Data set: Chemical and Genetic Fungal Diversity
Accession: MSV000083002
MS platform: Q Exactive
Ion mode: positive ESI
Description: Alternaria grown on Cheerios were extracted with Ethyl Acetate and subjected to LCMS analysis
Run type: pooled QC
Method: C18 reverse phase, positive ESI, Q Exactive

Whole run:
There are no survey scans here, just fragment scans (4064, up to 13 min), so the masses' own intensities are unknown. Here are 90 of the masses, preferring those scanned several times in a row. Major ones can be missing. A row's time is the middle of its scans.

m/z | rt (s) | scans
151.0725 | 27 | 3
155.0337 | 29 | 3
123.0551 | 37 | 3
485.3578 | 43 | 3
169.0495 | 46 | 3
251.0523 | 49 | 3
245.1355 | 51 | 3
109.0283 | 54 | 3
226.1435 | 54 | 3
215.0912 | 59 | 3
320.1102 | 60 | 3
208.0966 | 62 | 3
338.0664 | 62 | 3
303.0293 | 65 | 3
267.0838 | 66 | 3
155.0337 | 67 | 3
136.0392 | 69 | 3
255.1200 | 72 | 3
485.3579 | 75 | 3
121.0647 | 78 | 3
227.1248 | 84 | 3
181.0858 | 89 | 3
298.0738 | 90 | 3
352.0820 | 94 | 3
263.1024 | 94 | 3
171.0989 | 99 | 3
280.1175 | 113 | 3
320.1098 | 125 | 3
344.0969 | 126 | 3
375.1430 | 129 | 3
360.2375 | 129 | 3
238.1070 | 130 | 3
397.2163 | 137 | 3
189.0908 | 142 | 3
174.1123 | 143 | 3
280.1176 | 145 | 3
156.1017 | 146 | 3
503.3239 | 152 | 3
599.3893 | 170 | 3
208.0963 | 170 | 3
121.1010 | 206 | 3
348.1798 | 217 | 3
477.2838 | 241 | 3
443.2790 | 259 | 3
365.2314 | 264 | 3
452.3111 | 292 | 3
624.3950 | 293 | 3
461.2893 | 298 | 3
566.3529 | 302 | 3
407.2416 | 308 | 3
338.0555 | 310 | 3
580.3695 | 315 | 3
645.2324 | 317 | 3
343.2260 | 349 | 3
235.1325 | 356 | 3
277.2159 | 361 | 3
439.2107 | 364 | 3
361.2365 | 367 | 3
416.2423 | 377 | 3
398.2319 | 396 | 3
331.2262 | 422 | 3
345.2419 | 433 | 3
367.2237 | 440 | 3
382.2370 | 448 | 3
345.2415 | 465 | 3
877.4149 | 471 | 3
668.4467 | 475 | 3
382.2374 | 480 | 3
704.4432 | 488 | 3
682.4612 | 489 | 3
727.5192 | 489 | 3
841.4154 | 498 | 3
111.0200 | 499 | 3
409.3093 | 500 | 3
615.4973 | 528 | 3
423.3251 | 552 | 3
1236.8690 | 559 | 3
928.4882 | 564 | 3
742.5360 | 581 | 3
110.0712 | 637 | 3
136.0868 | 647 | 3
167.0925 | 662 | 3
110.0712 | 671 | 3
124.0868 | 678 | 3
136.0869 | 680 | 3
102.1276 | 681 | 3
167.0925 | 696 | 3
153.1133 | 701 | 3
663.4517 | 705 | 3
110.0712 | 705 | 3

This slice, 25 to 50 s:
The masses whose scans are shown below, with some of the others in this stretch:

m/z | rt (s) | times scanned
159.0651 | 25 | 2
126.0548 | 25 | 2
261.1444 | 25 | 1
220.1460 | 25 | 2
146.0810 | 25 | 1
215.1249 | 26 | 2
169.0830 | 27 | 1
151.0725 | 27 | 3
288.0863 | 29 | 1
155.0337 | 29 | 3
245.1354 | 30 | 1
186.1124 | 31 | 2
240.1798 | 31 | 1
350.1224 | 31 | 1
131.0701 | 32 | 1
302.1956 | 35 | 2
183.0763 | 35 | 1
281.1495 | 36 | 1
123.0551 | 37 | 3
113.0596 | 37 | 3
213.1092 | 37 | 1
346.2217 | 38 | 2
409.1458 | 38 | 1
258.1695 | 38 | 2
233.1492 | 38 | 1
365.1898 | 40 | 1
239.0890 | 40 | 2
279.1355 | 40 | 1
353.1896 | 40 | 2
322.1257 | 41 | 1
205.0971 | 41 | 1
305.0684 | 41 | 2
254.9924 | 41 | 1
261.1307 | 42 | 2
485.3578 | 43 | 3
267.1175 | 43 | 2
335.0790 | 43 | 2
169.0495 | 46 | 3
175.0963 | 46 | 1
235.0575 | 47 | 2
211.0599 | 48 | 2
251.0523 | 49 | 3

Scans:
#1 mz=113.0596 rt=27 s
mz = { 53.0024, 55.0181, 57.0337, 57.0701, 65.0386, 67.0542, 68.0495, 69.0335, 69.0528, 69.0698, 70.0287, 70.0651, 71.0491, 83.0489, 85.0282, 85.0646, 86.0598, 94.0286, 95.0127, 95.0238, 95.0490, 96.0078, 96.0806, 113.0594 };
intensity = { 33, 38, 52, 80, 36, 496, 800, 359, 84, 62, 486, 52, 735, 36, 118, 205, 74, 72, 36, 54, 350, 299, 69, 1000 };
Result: The ion is C6H9O2+.
Structure candidates for C6H10O3 [M+H-H2O]+, most likely first: 0.14 (Hydroxyethyl)methacrylate, C=C(C)C(=O)OCCO; 0.86 none of these
Annotated peaks: 53.0024: C3HO+ loss of C3H8O; 55.0181: C3H3O+ loss of C3H6O; 57.0337: C3H5O+ loss of C3H4O; 57.0701: C4H9+ loss of C2O2; 65.0386: C5H5+ loss of CH4O2; 67.0542: C5H7+ loss of CH2O2; 69.0335: C4H5O+ loss of C2H4O; 69.0698: C5H9+ loss of CO2; 71.0491: C4H7O+ loss of C2H2O; 83.0489: C5H7O+ loss of CH2O; 85.0282: C4H5O2+ loss of C2H4; 85.0646: C5H9O+ loss of CO; 95.0490: C6H7O+ loss of H2O; 113.0594: precursor

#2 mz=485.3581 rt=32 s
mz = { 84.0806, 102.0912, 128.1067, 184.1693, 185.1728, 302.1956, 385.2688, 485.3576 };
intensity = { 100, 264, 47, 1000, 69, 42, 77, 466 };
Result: Ion formula probably C26H49N2O6+.
Structure candidates for C26H48N2O6 [M+H]+, most likely first: 0.16 CC1(C)CC(O)CC(C)(C)N1CCOC(=O)CCC(=O)OCCN1C(C)(C)CC(O)CC1(C)C (in silico); 0.84 none of these
Annotated peaks: 84.0806: C5H10N+; 102.0912: C5H12NO+; 128.1067: C7H14NO+; 184.1693: C11H22NO+; 302.1956: C15H28NO5+ loss of C11H21NO; 385.2688: C20H37N2O5+ loss of C6H12O; 485.3576: precursor

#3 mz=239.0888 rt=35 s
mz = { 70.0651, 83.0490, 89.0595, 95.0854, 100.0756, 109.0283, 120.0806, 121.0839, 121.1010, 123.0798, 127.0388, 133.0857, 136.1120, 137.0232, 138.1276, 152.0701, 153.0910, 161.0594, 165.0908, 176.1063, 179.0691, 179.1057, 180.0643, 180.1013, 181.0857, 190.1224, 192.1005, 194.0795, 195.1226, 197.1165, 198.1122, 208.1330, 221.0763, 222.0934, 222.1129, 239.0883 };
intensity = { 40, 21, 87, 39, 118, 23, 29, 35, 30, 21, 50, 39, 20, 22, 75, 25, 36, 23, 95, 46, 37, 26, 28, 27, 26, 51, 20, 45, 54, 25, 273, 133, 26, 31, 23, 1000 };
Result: Fragments with one fitting formula: 153.0910 C9H13O2+, 133.0857 C6H13O3+, 127.0388 C6H7O3+, 120.0806 C8H10N+, 100.0756 C5H10NO+, 95.0854 C7H11+, 89.0595 C4H9O2+, 83.0490 C5H7O+, 70.0651 C4H8N+.

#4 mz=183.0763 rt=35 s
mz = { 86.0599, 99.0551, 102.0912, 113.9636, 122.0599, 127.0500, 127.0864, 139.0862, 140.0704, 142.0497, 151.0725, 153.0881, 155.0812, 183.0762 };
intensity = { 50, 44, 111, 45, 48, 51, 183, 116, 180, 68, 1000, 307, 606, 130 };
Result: Ion formula probably C8H11N2O3+.

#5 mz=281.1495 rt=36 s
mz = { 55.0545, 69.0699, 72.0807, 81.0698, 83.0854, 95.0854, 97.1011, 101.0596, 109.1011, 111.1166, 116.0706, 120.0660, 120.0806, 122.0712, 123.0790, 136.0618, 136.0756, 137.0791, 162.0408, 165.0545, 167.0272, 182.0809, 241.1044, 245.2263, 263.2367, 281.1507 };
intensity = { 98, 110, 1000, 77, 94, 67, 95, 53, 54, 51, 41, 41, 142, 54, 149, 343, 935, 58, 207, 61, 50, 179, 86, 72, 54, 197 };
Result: [M+H]+ of C14H20N2O4; a weak lead is Val-Tyr, CC(C)C(N)C(=O)NC(Cc1ccc(O)cc1)C(=O)O or something close to it. Likely class: Carboxylic acids and derivatives.
Structure candidates for C14H20N2O4 [M+H]+, most likely first: 0.20 Val-Tyr, CC(C)C(N)C(=O)NC(Cc1ccc(O)cc1)C(=O)O; 0.10 CCCC(N)C(=O)NC(Cc1ccc(O)cc1)C(=O)O; 0.03 CC(C)C(N)C(=O)NC(Cc1cccc(O)c1)C(=O)O (in silico); 0.67 none of these
Annotated peaks: 55.0545: C4H7+; 69.0699: C5H9+; 72.0807: C4H10N+; 81.0698: C6H9+; 83.0854: C6H11+ loss of C8H10N2O4; 95.0854: C7H11+ loss of C7H10N2O4; 97.1011: C7H13+ loss of C7H8N2O4; 101.0596: C5H9O2+ loss of C9H12N2O2; 109.1011: C8H13+ loss of C6H8N2O4; 111.1166: C8H15+ loss of C6H6N2O4; 116.0706: C5H10NO2+ loss of C9H11NO2; 120.0660: C4H10NO3+ loss of C10H11NO; 120.0806: C8H10N+ loss of C6H11NO4; 136.0756: C8H10NO+ loss of C6H11NO3; 165.0545: C9H9O3+ loss of C5H12N2O; 182.0809: C9H12NO3+ loss of C5H9NO; 281.1507: precursor

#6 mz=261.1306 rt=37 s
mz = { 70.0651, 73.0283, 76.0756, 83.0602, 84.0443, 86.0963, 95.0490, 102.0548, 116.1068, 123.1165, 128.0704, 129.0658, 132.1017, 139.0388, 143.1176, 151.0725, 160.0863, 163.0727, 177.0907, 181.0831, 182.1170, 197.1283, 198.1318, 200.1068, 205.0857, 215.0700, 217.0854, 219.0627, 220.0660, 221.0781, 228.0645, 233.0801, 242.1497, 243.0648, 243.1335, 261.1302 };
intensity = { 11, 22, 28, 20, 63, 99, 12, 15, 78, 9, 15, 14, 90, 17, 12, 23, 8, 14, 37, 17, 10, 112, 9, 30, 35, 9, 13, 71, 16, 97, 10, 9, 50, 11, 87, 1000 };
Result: Fragments with one fitting formula: 143.1176 C7H15N2O+, 132.1017 C6H14NO2+, 129.0658 C5H9N2O2+, 128.0704 C6H10NO2+, 123.1165 C9H15+, 116.1068 C6H14NO+, 102.0548 C4H8NO2+, 95.0490 C6H7O+, 86.0963 C5H12N+, 84.0443 C4H6NO+, 83.0602 C4H7N2+, 76.0756 C3H10NO+, 70.0651 C4H8N+.

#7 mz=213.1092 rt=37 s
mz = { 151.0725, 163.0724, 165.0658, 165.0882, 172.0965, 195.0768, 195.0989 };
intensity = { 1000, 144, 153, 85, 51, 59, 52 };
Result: Fragments with one fitting formula: 172.0965 C8H14NO3+.

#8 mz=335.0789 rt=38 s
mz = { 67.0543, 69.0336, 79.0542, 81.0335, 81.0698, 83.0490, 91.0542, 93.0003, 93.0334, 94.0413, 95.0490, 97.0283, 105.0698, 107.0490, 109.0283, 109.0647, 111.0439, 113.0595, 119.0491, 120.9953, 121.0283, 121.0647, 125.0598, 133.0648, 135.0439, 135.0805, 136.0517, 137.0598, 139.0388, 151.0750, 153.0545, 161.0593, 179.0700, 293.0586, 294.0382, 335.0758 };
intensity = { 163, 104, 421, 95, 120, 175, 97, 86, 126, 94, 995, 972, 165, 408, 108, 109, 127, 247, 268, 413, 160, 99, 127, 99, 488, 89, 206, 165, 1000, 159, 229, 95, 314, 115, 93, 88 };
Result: Candidate ion formulas, none certain: C13H19O8S+, score 0.90; C16H16ClN2O4+, score 0.08. The first would be C13H18O8S as [M+H]+. If C13H19O8S+: assigned ions: 179.0700 C10H11O3+, 161.0593 C10H9O2+, 153.0545 C8H9O3+, 151.0750 C9H11O2+, 139.0388 C7H7O3+, 137.0598 C8H9O2+, 135.0805 C9H11O+, 135.0439 C8H7O2+, 133.0648 C9H9O+, 125.0598 C7H9O2+, 121.0647 C8H9O+, 121.0283 C7H5O2+, 120.9953 C3H5O3S+, 119.0491 C8H7O+, 113.0595 C6H9O2+, 111.0439 C6H7O2+, 109.0647 C7H9O+, 109.0283 C6H5O2+, 107.0490 C7H7O+, 105.0698 C8H9+, 97.0283 C5H5O2+, 95.0490 C6H7O+, 93.0334 C6H5O+, 93.0003 C2H5O2S+, 91.0542 C7H7+, 83.0490 C5H7O+, 81.0698 C6H9+, 81.0335 C5H5O+, 79.0542 C6H7+, 69.0336 C4H5O+, 67.0543 C5H7+.

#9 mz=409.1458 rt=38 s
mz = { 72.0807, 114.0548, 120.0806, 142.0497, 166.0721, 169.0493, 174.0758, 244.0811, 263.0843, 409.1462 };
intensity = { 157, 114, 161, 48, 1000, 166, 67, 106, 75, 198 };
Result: Candidate ion formulas, none certain: C16H21N6O7+, score 0.75. The first would be C16H20N6O7 as [M+H]+. If C16H21N6O7+: peaks explained: 244.0811 C10H14NO6+, 174.0758 C7H12NO4+, 169.0493 C8H9O4+, 166.0721 C6H8N5O+, 142.0497 C6H8NO3+, 120.0806 C8H10N+, 114.0548 C5H8NO2+, 72.0807 C4H10N+.

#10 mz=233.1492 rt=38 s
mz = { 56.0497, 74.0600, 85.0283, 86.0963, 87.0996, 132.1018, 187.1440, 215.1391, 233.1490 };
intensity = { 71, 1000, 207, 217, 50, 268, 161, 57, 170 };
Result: C10H21N2O4+; most likely C10H20N2O4 as [M+H]+. No structure assigned. Likely class: Carboxylic acids and derivatives.
Annotated peaks: 56.0497: C3H6N+ loss of C7H15NO4; 74.0600: C3H8NO+ loss of C7H13NO3; 85.0283: C4H5O2+ loss of C6H16N2O2; 86.0963: C5H12N+ loss of C5H9NO4; 132.1018: C6H14NO2+ loss of C4H7NO2; 187.1440: C9H19N2O2+ loss of CH2O2; 215.1391: C10H19N2O3+ loss of H2O; 233.1490: precursor

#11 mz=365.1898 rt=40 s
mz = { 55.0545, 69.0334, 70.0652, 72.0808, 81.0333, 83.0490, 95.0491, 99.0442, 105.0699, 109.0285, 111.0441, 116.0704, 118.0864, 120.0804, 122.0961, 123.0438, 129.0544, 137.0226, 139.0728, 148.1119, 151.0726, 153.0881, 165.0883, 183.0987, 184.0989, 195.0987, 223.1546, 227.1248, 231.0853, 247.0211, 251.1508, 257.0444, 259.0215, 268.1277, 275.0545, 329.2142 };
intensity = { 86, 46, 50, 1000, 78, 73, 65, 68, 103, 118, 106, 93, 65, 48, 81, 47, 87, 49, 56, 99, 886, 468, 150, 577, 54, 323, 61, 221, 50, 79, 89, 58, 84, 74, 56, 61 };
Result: The ion at 183.0987 would be the monomer if this is a proton-bound dimer. Fragments with one fitting formula: 148.1119 C10H14N+, 129.0544 C6H9O3+, 122.0961 C8H12N+, 118.0864 C5H12NO2+, 116.0704 C5H10NO2+, 111.0441 C6H7O2+, 109.0285 C6H5O2+, 105.0699 C8H9+, 99.0442 C5H7O2+, 95.0491 C6H7O+, 83.0490 C5H7O+, 81.0333 C5H5O+, 72.0808 C4H10N+, 55.0545 C4H7+.

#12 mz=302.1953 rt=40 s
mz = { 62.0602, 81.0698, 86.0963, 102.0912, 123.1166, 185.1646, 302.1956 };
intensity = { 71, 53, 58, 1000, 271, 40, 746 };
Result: [M+H]+ of C15H27NO5; best candidate, uncertain: CC1(C)CC(OC(=O)CCC(=O)O)CC(C)(C)N1CCO.
Structure candidates for C15H27NO5 [M+H]+, most likely first: 0.63 CC1(C)CC(OC(=O)CCC(=O)O)CC(C)(C)N1CCO; 0.05 CC1(C)CC(O)CC(C)(C)N1CCOC(=O)CCC(=O)O; 0.04 CCON1C(C)(C)CC(OC(=O)CCC(=O)O)CC1(C)C; 0.03 CC(O)N1C(C)(C)CC(OC(=O)CCC(=O)O)CC1(C)C; 0.25 none of these
Annotated peaks: 62.0602: C2H8NO+; 81.0698: C6H9+; 86.0963: C5H12N+; 102.0912: C5H12NO+; 123.1166: C9H15+ loss of C6H13NO5; 302.1956: precursor

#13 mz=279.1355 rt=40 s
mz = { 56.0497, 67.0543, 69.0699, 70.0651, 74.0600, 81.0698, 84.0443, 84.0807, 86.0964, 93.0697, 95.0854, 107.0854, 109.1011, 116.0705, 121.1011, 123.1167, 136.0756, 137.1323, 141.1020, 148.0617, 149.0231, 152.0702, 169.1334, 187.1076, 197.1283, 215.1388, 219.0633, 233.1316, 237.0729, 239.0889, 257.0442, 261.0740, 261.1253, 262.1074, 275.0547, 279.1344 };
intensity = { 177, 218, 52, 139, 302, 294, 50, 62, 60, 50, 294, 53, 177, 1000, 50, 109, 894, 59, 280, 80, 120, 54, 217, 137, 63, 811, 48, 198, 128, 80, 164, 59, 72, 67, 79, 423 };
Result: Fragments with one fitting formula: 169.1334 C9H17N2O+, 152.0702 C8H10NO2+, 148.0617 C6H6N5+, 141.1020 C7H13N2O+, 137.1323 C10H17+, 136.0756 C8H10NO+, 123.1167 C9H15+, 116.0705 C5H10NO2+, 109.1011 C8H13+, 107.0854 C8H11+, 95.0854 C7H11+, 86.0964 C5H12N+, 84.0807 C5H10N+, 84.0443 C4H6NO+, 81.0698 C6H9+, 74.0600 C3H8NO+, 70.0651 C4H8N+, 69.0699 C5H9+, 67.0543 C5H7+, 56.0497 C3H6N+.

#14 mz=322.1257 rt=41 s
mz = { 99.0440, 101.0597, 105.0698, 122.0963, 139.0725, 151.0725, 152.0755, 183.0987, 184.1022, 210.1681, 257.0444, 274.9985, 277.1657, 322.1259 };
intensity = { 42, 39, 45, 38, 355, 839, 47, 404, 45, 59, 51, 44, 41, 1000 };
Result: Ion formula probably C14H21NNaO6+. Another ion of the same compound would help confirm this.
Annotated peaks: 99.0440: C5H7O2+; 101.0597: C5H9O2+; 105.0698: C8H9+; 122.0963: C8H12N+; 139.0725: C6H12NaO2+ loss of C8H9NO4; 151.0725: C7H12NaO2+ loss of C7H9NO4; 183.0987: C8H16NaO3+ loss of C6H5NO3; 322.1259: precursor

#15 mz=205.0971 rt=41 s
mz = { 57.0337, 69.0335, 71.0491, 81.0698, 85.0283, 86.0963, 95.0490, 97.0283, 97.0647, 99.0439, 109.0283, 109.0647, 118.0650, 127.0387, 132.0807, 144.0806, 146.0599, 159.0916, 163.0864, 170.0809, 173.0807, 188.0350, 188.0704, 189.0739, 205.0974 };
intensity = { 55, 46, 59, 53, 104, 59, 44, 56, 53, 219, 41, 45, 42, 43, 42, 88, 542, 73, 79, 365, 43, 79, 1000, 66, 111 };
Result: Likely Tryptophan, NC(Cc1c[nH]c2ccccc12)C(=O)O (C11H12N2O2, [M+H]+).
Structure candidates for C11H12N2O2 [M+H]+, most likely first: 0.83 Tryptophan, NC(Cc1c[nH]c2ccccc12)C(=O)O; 0.17 none of these
Annotated peaks: 57.0337: C3H5O+ loss of C8H8N2O; 69.0335: C4H5O+ loss of C7H8N2O; 71.0491: C4H7O+ loss of C7H6N2O; 81.0698: C6H9+ loss of C5H4N2O2; 85.0283: C4H5O2+ loss of C7H8N2; 95.0490: C6H7O+ loss of C5H6N2O; 97.0283: C5H5O2+ loss of C6H8N2; 97.0647: C6H9O+ loss of C5H4N2O; 99.0439: C5H7O2+ loss of C6H6N2; 109.0283: C6H5O2+ loss of C5H8N2; 109.0647: C7H9O+ loss of C4H4N2O; 118.0650: C8H8N+ (piece *c1c[nH]c2ccccc12); 132.0807: C9H10N+ (piece *Cc1c[nH]c2ccccc12); 144.0806: C10H10N+ loss of CH3NO2; 146.0599: C9H8NO+ loss of C2H5NO; 159.0916: C10H11N2+ tryptophan immonium; 163.0864: C9H11N2O+ loss of C2H2O; 188.0704: C11H10NO2+ loss of NH3; 205.0974: precursor

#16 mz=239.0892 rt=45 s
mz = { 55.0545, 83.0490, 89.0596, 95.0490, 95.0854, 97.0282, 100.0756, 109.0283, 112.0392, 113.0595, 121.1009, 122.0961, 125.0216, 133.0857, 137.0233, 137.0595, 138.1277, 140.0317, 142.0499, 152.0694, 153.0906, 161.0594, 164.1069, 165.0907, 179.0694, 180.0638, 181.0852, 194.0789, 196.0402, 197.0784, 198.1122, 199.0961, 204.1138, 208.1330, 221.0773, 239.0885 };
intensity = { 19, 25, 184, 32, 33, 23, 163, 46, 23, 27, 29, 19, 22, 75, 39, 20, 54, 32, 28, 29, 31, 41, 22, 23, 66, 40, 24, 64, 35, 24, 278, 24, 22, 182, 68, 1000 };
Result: The ion is C10H16NaO5+. Another ion of the same compound would help confirm this.

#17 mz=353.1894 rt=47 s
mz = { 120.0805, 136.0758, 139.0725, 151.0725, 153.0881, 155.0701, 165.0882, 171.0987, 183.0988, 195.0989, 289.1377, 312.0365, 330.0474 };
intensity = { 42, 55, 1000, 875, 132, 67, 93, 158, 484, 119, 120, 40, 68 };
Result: Fragments with one fitting formula: 155.0701 C8H11O3+, 136.0758 C8H10NO+.

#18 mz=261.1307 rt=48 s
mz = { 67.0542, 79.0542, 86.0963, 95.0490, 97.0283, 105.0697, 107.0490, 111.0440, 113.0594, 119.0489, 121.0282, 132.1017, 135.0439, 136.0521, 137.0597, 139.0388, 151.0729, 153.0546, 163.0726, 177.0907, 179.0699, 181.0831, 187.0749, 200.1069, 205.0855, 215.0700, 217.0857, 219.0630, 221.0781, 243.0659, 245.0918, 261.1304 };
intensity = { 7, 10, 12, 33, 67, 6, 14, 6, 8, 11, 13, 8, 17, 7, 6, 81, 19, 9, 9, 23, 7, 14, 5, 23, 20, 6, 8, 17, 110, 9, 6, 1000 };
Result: Fragments with one fitting formula: 132.1017 C6H14NO2+, 107.0490 C7H7O+, 105.0697 C8H9+, 95.0490 C6H7O+, 86.0963 C5H12N+, 79.0542 C6H7+, 67.0542 C5H7+.

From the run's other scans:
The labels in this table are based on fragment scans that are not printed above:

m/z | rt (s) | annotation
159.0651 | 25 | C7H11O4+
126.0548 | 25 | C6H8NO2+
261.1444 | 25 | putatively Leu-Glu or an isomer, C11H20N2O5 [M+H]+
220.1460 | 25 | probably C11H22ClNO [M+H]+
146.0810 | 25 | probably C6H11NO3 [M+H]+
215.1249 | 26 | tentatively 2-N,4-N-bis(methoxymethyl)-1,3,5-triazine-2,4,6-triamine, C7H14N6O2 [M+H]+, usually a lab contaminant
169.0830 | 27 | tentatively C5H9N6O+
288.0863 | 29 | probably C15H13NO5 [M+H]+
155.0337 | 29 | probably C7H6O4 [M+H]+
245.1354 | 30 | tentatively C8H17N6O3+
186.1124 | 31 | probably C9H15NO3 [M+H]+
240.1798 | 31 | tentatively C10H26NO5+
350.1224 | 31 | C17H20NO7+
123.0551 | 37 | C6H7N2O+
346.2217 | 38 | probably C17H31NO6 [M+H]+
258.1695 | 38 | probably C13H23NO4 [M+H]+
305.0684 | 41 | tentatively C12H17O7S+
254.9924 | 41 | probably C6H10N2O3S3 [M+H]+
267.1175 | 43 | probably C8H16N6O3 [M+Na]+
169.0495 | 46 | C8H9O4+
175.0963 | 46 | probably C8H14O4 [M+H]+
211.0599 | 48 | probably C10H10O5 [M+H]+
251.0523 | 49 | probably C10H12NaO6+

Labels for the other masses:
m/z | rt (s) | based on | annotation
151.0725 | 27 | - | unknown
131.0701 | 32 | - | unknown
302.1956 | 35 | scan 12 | tentatively CC1(C)CC(OC(=O)CCC(=O)O)CC(C)(C)N1CCO, C15H27NO5 [M+H]+, usually a lab contaminant
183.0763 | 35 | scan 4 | tentatively C8H11N2O3+
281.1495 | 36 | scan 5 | tentatively Val-Tyr or an isomer, C14H20N2O4 [M+H]+
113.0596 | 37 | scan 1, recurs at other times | C6H9O2+ (perhaps background, or a peak's tail)
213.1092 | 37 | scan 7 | unknown
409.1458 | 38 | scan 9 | unknown
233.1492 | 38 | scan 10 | probably C10H20N2O4 [M+H]+
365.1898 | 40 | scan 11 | unknown
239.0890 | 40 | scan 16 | probably C10H16NaO5+
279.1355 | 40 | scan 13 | unknown
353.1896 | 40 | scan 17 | unknown
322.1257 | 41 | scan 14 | tentatively C14H21NNaO6+
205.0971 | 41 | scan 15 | likely Tryptophan, C11H12N2O2 [M+H]+
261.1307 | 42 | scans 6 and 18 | unknown
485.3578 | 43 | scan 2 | tentatively C26H49N2O6+
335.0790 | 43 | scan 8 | unknown
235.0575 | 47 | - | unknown